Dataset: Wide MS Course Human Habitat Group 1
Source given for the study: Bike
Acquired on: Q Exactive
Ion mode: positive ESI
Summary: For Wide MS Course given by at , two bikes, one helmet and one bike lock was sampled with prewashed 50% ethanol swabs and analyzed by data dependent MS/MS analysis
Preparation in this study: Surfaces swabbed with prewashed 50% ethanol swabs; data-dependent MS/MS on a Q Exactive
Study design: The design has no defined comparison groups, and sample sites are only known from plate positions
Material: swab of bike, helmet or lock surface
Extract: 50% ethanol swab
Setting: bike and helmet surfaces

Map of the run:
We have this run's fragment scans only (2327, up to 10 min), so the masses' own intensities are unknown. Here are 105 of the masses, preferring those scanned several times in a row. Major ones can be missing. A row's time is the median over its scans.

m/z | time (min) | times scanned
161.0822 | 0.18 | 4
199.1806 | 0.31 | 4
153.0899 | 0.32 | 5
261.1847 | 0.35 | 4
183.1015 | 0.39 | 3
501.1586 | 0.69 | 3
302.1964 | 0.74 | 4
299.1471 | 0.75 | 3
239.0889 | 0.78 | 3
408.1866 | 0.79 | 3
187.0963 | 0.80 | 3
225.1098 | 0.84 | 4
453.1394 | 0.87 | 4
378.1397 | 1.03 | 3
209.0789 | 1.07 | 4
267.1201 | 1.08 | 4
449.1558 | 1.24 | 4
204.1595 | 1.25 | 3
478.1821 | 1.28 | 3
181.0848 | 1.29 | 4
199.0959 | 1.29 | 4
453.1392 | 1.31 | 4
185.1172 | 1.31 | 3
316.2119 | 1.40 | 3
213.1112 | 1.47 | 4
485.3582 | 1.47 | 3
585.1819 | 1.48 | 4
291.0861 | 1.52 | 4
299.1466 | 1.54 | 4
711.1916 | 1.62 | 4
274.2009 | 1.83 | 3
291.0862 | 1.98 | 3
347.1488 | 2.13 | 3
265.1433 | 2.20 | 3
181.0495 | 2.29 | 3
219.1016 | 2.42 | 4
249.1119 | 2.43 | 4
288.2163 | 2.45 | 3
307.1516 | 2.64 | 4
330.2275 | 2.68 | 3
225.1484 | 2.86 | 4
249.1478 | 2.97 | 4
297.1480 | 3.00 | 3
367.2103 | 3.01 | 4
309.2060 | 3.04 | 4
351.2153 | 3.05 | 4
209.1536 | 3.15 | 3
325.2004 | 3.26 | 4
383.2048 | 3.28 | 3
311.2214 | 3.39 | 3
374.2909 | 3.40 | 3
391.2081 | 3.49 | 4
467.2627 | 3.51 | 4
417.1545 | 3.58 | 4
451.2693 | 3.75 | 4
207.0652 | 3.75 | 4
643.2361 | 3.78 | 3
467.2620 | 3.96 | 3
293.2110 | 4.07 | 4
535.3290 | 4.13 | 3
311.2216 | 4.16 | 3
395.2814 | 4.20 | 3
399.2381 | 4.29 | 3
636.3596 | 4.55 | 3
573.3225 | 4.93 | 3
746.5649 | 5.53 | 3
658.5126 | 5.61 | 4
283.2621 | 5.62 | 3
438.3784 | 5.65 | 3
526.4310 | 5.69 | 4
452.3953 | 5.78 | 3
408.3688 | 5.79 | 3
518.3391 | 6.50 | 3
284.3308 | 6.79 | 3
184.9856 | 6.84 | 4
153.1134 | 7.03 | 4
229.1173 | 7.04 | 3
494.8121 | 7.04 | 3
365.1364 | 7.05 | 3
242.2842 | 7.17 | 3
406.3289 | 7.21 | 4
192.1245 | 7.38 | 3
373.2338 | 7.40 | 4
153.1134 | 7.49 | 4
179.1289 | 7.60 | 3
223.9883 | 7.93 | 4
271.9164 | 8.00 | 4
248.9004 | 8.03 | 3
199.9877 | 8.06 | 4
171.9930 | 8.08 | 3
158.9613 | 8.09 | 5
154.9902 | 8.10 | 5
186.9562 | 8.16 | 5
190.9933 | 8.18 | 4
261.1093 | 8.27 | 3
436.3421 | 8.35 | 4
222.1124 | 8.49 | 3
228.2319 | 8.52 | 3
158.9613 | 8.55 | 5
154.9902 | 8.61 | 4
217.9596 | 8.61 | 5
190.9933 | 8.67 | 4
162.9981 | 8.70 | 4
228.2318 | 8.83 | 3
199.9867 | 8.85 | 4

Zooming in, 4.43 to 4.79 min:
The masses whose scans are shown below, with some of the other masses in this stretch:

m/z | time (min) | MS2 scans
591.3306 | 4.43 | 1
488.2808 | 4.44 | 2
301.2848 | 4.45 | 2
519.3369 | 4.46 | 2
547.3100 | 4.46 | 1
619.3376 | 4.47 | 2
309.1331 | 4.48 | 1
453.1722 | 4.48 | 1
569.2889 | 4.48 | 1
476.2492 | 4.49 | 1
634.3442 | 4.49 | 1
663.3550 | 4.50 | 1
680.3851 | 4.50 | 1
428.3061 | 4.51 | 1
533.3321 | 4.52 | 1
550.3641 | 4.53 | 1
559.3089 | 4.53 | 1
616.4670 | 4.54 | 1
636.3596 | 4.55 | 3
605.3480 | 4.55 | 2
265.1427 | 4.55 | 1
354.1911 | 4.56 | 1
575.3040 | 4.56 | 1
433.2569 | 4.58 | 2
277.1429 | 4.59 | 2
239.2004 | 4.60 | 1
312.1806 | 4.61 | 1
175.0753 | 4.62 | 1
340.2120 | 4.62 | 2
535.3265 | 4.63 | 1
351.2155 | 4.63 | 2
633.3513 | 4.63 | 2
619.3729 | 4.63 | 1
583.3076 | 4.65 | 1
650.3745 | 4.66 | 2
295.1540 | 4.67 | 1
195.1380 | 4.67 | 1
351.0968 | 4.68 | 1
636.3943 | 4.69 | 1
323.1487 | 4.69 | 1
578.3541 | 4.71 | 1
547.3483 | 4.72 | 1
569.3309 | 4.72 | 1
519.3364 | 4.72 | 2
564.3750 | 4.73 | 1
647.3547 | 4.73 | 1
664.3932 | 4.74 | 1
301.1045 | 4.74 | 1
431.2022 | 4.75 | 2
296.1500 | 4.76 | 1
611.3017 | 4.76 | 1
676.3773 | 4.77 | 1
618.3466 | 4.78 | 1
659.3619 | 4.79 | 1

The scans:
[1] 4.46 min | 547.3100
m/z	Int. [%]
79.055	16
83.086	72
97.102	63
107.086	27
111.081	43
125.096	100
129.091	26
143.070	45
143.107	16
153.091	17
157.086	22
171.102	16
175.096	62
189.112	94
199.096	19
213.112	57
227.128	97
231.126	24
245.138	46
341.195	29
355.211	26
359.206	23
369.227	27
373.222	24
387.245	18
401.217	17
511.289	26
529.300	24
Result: Ion formula probably C27H47O11+.
Annotated peaks:
  529.300 = C27H45O10+
  511.289 = C27H43O9+
  401.217 = C20H33O8+
  373.222 = C19H33O7+
  369.227 = C20H33O6+
  359.206 = C18H31O7+
  355.211 = C19H31O6+
  341.195 = C18H29O6+
  245.138 = C12H21O5+
  227.128 = C12H19O4+
  213.112 = C11H17O4+
  199.096 = C10H15O4+
  189.112 = C9H17O4+
  175.096 = C8H15O4+
  171.102 = C9H15O3+
  157.086 = C8H13O3+
  153.091 = C9H13O2+
  143.107 = C8H15O2+
  143.070 = C7H11O3+
  129.091 = C7H13O2+
  111.081 = C7H11O+
  107.086 = C8H11+
  97.102 = C7H13+
  83.086 = C6H11+
  79.055 = C6H7+

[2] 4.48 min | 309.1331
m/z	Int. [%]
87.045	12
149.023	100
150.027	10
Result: Likely formula C16H20O6 ([M+H]+, ion C16H21O6+). Confidence 0.98. Likely class: Benzene and substituted derivatives.
Annotated peaks:
  149.023 = C8H5O3+
  87.045 = C4H7O2+

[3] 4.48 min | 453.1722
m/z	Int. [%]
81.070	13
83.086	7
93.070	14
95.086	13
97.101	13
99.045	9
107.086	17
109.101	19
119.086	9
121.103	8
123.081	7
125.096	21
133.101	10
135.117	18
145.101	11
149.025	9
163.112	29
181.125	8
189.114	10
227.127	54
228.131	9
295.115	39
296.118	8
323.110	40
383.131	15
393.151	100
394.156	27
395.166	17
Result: Neutral losses: C2H4O2 to 393.151. Small ions: 163.112 C11H15O+, 145.101 C11H13+, 135.117 C10H15+, 133.101 C10H13+, 119.086 C9H11+, 109.101 C8H13+, 107.086 C8H11+, 99.045 C5H7O2+, 97.101 C7H13+, 95.086 C7H11+, 93.070 C7H9+, 83.086 C6H11+, 81.070 C6H9+. No confident formula. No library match.

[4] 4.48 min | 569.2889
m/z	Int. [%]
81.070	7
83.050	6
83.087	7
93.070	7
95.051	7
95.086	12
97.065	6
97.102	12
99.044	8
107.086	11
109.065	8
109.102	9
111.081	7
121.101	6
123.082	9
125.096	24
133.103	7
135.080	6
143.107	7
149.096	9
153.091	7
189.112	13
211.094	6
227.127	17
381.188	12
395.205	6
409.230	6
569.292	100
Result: Small ions: 149.096 C10H13O+, 143.107 C8H15O2+, 111.081 C7H11O+, 109.102 C8H13+, 109.065 C7H9O+, 107.086 C8H11+, 99.044 C5H7O2+, 97.102 C7H13+, 97.065 C6H9O+, 95.086 C7H11+, 93.070 C7H9+, 83.050 C5H7O+, 81.070 C6H9+. No confident formula. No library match.

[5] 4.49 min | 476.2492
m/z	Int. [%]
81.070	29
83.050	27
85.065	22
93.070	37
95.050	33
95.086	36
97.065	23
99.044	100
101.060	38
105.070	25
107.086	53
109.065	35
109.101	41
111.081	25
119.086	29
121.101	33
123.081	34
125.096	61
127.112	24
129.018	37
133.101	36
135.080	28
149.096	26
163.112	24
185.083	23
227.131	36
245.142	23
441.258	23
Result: Ion formula probably C22H38NO10+. Confidence 0.60.
Annotated peaks:
  227.131 = C15H17NO+•
  185.083 = C12H11NO+•
  163.112 = C11H15O+
  149.096 = C10H13O+
  133.101 = C10H13+
  129.018 = C5H5O4+
  127.112 = C8H15O+
  119.086 = C9H11+
  111.081 = C7H11O+
  109.101 = C8H13+
  109.065 = C7H9O+
  107.086 = C8H11+
  105.070 = C8H9+
  101.060 = C5H9O2+
  99.044 = C5H7O2+
  97.065 = C6H9O+
  95.086 = C7H11+
  95.050 = C6H7O+
  93.070 = C7H9+
  85.065 = C5H9O+
  83.050 = C5H7O+
  81.070 = C6H9+

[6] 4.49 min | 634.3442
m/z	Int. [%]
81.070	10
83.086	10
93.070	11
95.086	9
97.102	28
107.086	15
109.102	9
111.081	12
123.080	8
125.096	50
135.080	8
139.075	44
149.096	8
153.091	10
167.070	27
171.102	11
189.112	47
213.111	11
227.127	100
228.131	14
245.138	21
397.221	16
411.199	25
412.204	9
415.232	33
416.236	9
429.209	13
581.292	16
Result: Ion formula probably C30H52NO13+. Confidence 0.69.
Annotated peaks:
  415.232 = C21H35O8+
  397.221 = C21H33O7+
  245.138 = C12H21O5+
  227.127 = C12H19O4+
  213.111 = C11H17O4+
  189.112 = C9H17O4+
  171.102 = C9H15O3+
  167.070 = C9H11O3+
  153.091 = C9H13O2+
  149.096 = C10H13O+
  139.075 = C8H11O2+
  111.081 = C7H11O+
  109.102 = C8H13+
  107.086 = C8H11+
  97.102 = C7H13+
  95.086 = C7H11+
  93.070 = C7H9+
  83.086 = C6H11+
  81.070 = C6H9+

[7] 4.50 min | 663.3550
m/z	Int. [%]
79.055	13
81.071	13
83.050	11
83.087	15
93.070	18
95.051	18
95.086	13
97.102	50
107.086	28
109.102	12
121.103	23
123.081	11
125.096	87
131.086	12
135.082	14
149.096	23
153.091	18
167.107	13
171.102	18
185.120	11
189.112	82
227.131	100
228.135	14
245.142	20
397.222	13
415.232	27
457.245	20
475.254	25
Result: Likely formula C32H54O14 ([M+H]+, ion C32H55O14+). Confidence 0.89.
Annotated peaks:
  475.254 = C23H39O10+
  457.245 = C23H37O9+
  415.232 = C21H35O8+
  397.222 = C21H33O7+
  189.112 = C9H17O4+
  171.102 = C9H15O3+
  167.107 = C10H15O2+
  153.091 = C9H13O2+
  149.096 = C10H13O+
  131.086 = C10H11+
  109.102 = C8H13+
  107.086 = C8H11+
  97.102 = C7H13+
  95.086 = C7H11+
  93.070 = C7H9+
  83.050 = C5H7O+
  81.071 = C6H9+
  79.055 = C6H7+

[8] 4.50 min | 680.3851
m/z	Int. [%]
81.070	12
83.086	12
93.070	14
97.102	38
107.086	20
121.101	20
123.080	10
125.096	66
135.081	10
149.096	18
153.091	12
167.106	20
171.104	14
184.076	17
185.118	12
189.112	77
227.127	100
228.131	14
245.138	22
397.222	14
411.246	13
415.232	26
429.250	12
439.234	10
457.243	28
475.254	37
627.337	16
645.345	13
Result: Ion formula probably C32H58NO14+.
Annotated peaks:
  627.337 = C32H51O12+
  475.254 = C23H39O10+
  457.243 = C23H37O9+
  429.250 = C22H37O8+
  415.232 = C21H35O8+
  397.222 = C21H33O7+
  245.138 = C12H21O5+
  227.127 = C12H19O4+
  189.112 = C9H17O4+
  185.118 = C10H17O3+
  184.076 = C12H10NO+
  171.104 = C12H13N+•
  167.106 = C10H15O2+
  153.091 = C9H13O2+
  149.096 = C10H13O+
  107.086 = C8H11+
  97.102 = C7H13+
  93.070 = C7H9+
  83.086 = C6H11+
  81.070 = C6H9+

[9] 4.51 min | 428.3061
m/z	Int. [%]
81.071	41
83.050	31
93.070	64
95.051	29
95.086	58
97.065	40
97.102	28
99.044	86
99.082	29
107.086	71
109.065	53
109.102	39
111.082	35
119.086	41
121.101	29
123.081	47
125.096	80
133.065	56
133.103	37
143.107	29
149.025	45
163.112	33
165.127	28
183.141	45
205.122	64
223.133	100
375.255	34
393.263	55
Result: Small ions: 165.127 C11H17O+, 163.112 C11H15O+, 143.107 C8H15O2+, 119.086 C9H11+, 109.102 C8H13+, 109.065 C7H9O+, 107.086 C8H11+, 99.044 C5H7O2+, 97.102 C7H13+, 97.065 C6H9O+, 95.086 C7H11+, 93.070 C7H9+, 83.050 C5H7O+. No confident formula. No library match.

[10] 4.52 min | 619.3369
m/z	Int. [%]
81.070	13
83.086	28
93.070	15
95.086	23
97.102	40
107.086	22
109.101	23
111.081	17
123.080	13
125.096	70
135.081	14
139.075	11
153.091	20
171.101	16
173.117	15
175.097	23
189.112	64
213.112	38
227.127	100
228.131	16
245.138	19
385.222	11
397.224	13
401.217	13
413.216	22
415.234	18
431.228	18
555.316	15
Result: Small ions: 111.081 C7H11O+, 109.101 C8H13+, 107.086 C8H11+, 97.102 C7H13+, 95.086 C7H11+, 93.070 C7H9+, 83.086 C6H11+, 81.070 C6H9+. No confident formula. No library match.

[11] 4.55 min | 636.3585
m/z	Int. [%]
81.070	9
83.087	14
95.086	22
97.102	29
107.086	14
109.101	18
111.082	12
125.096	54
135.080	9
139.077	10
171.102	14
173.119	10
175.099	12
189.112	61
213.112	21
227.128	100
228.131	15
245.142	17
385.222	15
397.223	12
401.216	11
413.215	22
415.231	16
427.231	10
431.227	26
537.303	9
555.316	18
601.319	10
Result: Likely formula C30H50O13 ([M+NH4]+, ion C30H54NO13+). Confidence 0.98.
Annotated peaks:
  601.319 = C30H49O12+
  555.316 = C29H47O10+
  537.303 = C29H45O9+
  431.227 = C21H35O9+
  427.231 = C22H35O8+
  415.231 = C21H35O8+
  401.216 = C20H33O8+
  397.223 = C21H33O7+
  385.222 = C20H33O7+
  245.142 = C15H19NO2+•
  227.128 = C12H19O4+
  213.112 = C11H17O4+
  189.112 = C9H17O4+
  175.099 = C11H13NO+•
  171.102 = C9H15O3+
  109.101 = C8H13+
  107.086 = C8H11+
  97.102 = C7H13+
  95.086 = C7H11+
  81.070 = C6H9+

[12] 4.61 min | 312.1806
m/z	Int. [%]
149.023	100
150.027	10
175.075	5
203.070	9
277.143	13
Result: Likely formula C16H22O5 ([M+NH4]+, ion C16H26NO5+). Confidence 0.96.
Annotated peaks:
  277.143 = C16H21O4+
  149.023 = C8H5O3+

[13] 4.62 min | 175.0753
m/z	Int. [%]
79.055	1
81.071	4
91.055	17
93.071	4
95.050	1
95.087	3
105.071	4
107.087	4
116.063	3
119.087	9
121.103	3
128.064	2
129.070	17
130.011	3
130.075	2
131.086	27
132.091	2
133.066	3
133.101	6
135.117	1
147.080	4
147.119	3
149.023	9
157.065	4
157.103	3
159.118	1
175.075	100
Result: The ion is C11H11O2+. Confidence 0.99.
Annotated peaks:
  175.075 = C11H11O2+ precursor
  157.065 = C11H9O+
  147.080 = C10H11O+
  131.086 = C10H11+
  129.070 = C10H9+
  95.050 = C6H7O+
  91.055 = C7H7+

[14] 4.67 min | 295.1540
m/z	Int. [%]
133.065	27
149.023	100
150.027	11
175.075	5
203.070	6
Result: Appears at about the same time as scan 12, and together they fit one molecule, C16H22O5, as [M+NH4]+ there and [M+H]+ here. So this ion is probably C16H23O5+.
Annotated peaks:
  175.075 = C11H11O2+
  149.023 = C8H5O3+
  133.065 = C9H9O+

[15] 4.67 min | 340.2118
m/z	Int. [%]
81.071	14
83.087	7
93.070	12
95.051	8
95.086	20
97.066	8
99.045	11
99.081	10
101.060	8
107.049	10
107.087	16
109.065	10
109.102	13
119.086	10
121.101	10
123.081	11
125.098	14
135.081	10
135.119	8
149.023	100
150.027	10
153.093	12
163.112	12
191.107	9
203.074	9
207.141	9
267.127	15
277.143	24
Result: Likely formula C18H26O5 ([M+NH4]+, ion C18H30NO5+). Confidence 0.99. Likely class: Benzene and substituted derivatives.
Annotated peaks:
  277.143 = C16H21O4+
  191.107 = C12H15O2+
  163.112 = C11H15O+
  149.023 = C8H5O3+
  119.086 = C9H11+
  109.102 = C8H13+
  109.065 = C7H9O+
  107.049 = C7H7O+
  101.060 = C5H9O2+
  99.081 = C6H11O+
  99.045 = C5H7O2+
  95.086 = C7H11+
  93.070 = C7H9+
  81.071 = C6H9+

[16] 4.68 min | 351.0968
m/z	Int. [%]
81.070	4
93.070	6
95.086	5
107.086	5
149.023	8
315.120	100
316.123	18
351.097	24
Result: Neutral losses: HCl to 315.120. Small ions: 93.070 C7H9+. No confident formula. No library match.

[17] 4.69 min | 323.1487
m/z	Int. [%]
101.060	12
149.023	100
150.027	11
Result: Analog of Dibutyl phthalate (CCCCOC(=O)c1ccccc1C(=O)OCCCC); mass difference +43.9898, +CO2. Ion C17H23O6+, neutral C17H22O6. Treat the relationship as a lead only.
Annotated peaks:
  149.023 = C8H5O3+

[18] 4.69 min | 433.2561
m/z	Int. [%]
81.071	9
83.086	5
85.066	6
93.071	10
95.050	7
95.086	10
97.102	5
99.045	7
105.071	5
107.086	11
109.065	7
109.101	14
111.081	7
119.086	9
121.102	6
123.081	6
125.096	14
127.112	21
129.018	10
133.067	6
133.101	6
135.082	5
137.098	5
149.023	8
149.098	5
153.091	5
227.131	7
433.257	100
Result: Ion formula probably C25H37O6+. This scan alone may not settle the call. Confidence 0.71.
Annotated peaks:
  433.257 = C25H37O6+ precursor
  153.091 = C9H13O2+
  149.023 = C8H5O3+
  133.101 = C10H13+
  129.018 = C5H5O4+
  127.112 = C8H15O+
  119.086 = C9H11+
  111.081 = C7H11O+
  109.101 = C8H13+
  109.065 = C7H9O+
  107.086 = C8H11+
  97.102 = C7H13+
  95.086 = C7H11+
  95.050 = C6H7O+
  83.086 = C6H11+
  81.071 = C6H9+

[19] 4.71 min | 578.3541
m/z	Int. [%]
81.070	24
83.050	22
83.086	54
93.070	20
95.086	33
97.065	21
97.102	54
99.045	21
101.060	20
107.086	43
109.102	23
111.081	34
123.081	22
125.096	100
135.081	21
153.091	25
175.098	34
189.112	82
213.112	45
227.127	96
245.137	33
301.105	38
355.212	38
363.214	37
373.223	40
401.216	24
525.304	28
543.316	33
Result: The ion is C28H52NO11+. Confidence 0.99. Likely class: Glycerolipids.
Annotated peaks:
  543.316 = C28H47O10+
  525.304 = C28H45O9+
  401.216 = C20H33O8+
  373.223 = C19H33O7+
  355.212 = C19H31O6+
  245.137 = C12H21O5+
  227.127 = C12H19O4+
  213.112 = C11H17O4+
  189.112 = C9H17O4+
  175.098 = C11H13NO+•
  153.091 = C9H13O2+
  111.081 = C7H11O+
  109.102 = C8H13+
  107.086 = C8H11+
  101.060 = C5H9O2+
  99.045 = C5H7O2+
  97.102 = C7H13+
  97.065 = C6H9O+
  95.086 = C7H11+
  93.070 = C7H9+
  83.086 = C6H11+
  83.050 = C5H7O+
  81.070 = C6H9+

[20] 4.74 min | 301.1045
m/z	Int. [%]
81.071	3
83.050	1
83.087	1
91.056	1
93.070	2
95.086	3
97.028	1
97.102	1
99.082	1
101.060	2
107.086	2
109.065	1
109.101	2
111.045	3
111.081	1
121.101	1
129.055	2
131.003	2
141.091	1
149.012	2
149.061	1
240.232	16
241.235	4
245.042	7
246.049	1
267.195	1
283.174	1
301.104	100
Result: Likely formula C15H18O5 ([M+Na]+, ion C15H18NaO5+). Confidence 0.78.
Annotated peaks:
  301.104 = C15H18NaO5+ precursor
  245.042 = C11H10NaO5+
  141.091 = C8H13O2+
  129.055 = C6H9O3+
  111.081 = C7H11O+
  111.045 = C6H7O2+
  109.101 = C8H13+
  109.065 = C7H9O+
  107.086 = C8H11+
  101.060 = C5H9O2+
  97.028 = C5H5O2+
  95.086 = C7H11+
  93.070 = C7H9+
  83.050 = C5H7O+
  81.071 = C6H9+

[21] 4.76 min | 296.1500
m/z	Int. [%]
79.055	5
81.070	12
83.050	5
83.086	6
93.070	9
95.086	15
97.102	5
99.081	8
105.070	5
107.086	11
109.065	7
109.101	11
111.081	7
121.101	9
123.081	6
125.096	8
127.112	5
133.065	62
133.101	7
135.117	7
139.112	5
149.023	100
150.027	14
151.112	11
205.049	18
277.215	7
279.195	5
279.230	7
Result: Elutes with scan 20, and the two masses fit one molecule, C15H18O5, as [M+Na]+ there and [M+NH4]+ here. Without that clue: Small ions: 151.112 C10H15O+, 139.112 C9H15O+, 135.117 C10H15+, 133.101 C10H13+, 111.081 C7H11O+, 109.101 C8H13+, 109.065 C7H9O+, 107.086 C8H11+, 105.070 C8H9+, 99.081 C6H11O+, 95.086 C7H11+, 93.070 C7H9+, 83.086 C6H11+, 83.050 C5H7O+, 81.070 C6H9+. Tentative formulas, best first: C15H22NO5+ 0.29. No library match.

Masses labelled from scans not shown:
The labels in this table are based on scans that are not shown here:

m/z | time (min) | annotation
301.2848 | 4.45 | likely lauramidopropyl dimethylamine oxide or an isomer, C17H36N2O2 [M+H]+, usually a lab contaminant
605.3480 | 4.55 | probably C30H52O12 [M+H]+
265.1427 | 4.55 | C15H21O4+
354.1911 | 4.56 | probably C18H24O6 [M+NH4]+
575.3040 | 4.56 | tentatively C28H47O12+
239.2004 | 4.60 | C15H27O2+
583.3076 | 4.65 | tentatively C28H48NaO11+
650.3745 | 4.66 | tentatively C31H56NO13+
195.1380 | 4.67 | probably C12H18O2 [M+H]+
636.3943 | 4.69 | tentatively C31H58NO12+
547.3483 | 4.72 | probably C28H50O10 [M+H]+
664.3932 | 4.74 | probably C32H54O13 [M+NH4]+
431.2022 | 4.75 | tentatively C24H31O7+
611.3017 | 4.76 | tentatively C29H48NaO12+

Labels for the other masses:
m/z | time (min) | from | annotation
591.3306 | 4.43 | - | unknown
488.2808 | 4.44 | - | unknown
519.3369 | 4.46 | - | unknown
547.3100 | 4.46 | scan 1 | tentatively C27H47O11+
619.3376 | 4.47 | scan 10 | unknown
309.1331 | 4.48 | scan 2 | probably C16H20O6 [M+H]+
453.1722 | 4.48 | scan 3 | unknown
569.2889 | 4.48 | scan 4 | unknown
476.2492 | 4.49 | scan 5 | tentatively C22H38NO10+
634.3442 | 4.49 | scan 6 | tentatively C30H52NO13+
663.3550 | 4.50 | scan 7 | probably C32H54O14 [M+H]+
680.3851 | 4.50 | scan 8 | tentatively C32H58NO14+
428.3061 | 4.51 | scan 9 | unknown
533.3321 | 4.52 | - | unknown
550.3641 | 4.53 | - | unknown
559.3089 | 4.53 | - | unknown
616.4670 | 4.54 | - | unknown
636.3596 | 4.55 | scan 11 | probably C30H50O13 [M+NH4]+
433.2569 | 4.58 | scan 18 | tentatively C25H37O6+
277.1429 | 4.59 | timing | probably [M+H-H2O]+ of the molecule that gives 295.1540 (C16H22O5)
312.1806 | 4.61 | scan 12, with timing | probably [M+NH4]+ of the molecule that gives 295.1540 (C16H22O5)
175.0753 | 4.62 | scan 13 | C11H11O2+
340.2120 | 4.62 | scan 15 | probably C18H26O5 [M+NH4]+
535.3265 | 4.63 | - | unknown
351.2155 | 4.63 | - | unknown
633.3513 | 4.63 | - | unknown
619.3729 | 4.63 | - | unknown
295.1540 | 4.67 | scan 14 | probably C16H22O5 [M+H]+
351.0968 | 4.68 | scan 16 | unknown
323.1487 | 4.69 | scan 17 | C17H23O6+
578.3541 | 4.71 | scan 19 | C28H52NO11+
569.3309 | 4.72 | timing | probably [M+Na]+ of the molecule that gives 547.3483 (C28H50O10)
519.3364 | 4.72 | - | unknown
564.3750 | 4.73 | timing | probably [M+NH4]+ of the molecule that gives 547.3483 (C28H50O10)
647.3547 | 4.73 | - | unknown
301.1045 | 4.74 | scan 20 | probably C15H18O5 [M+Na]+
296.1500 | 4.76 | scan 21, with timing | probably [M+NH4]+ of the molecule that gives 301.1045 (C15H18O5)
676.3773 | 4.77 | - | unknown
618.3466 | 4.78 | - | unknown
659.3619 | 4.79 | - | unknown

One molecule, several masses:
- At 4.67 min, 3 masses probably come from one molecule, C16H22O5: 295.1540 [M+H]+, 312.1806 [M+NH4]+ and 277.1429 [M+H-H2O]+.
- At 4.72 min, 3 masses probably come from one molecule, C28H50O10: 547.3483 [M+H]+, 569.3309 [M+Na]+ and 564.3750 [M+NH4]+.
- At 4.74 min, 2 masses probably come from one molecule, C15H18O5: 301.1045 [M+Na]+ and 296.1500 [M+NH4]+.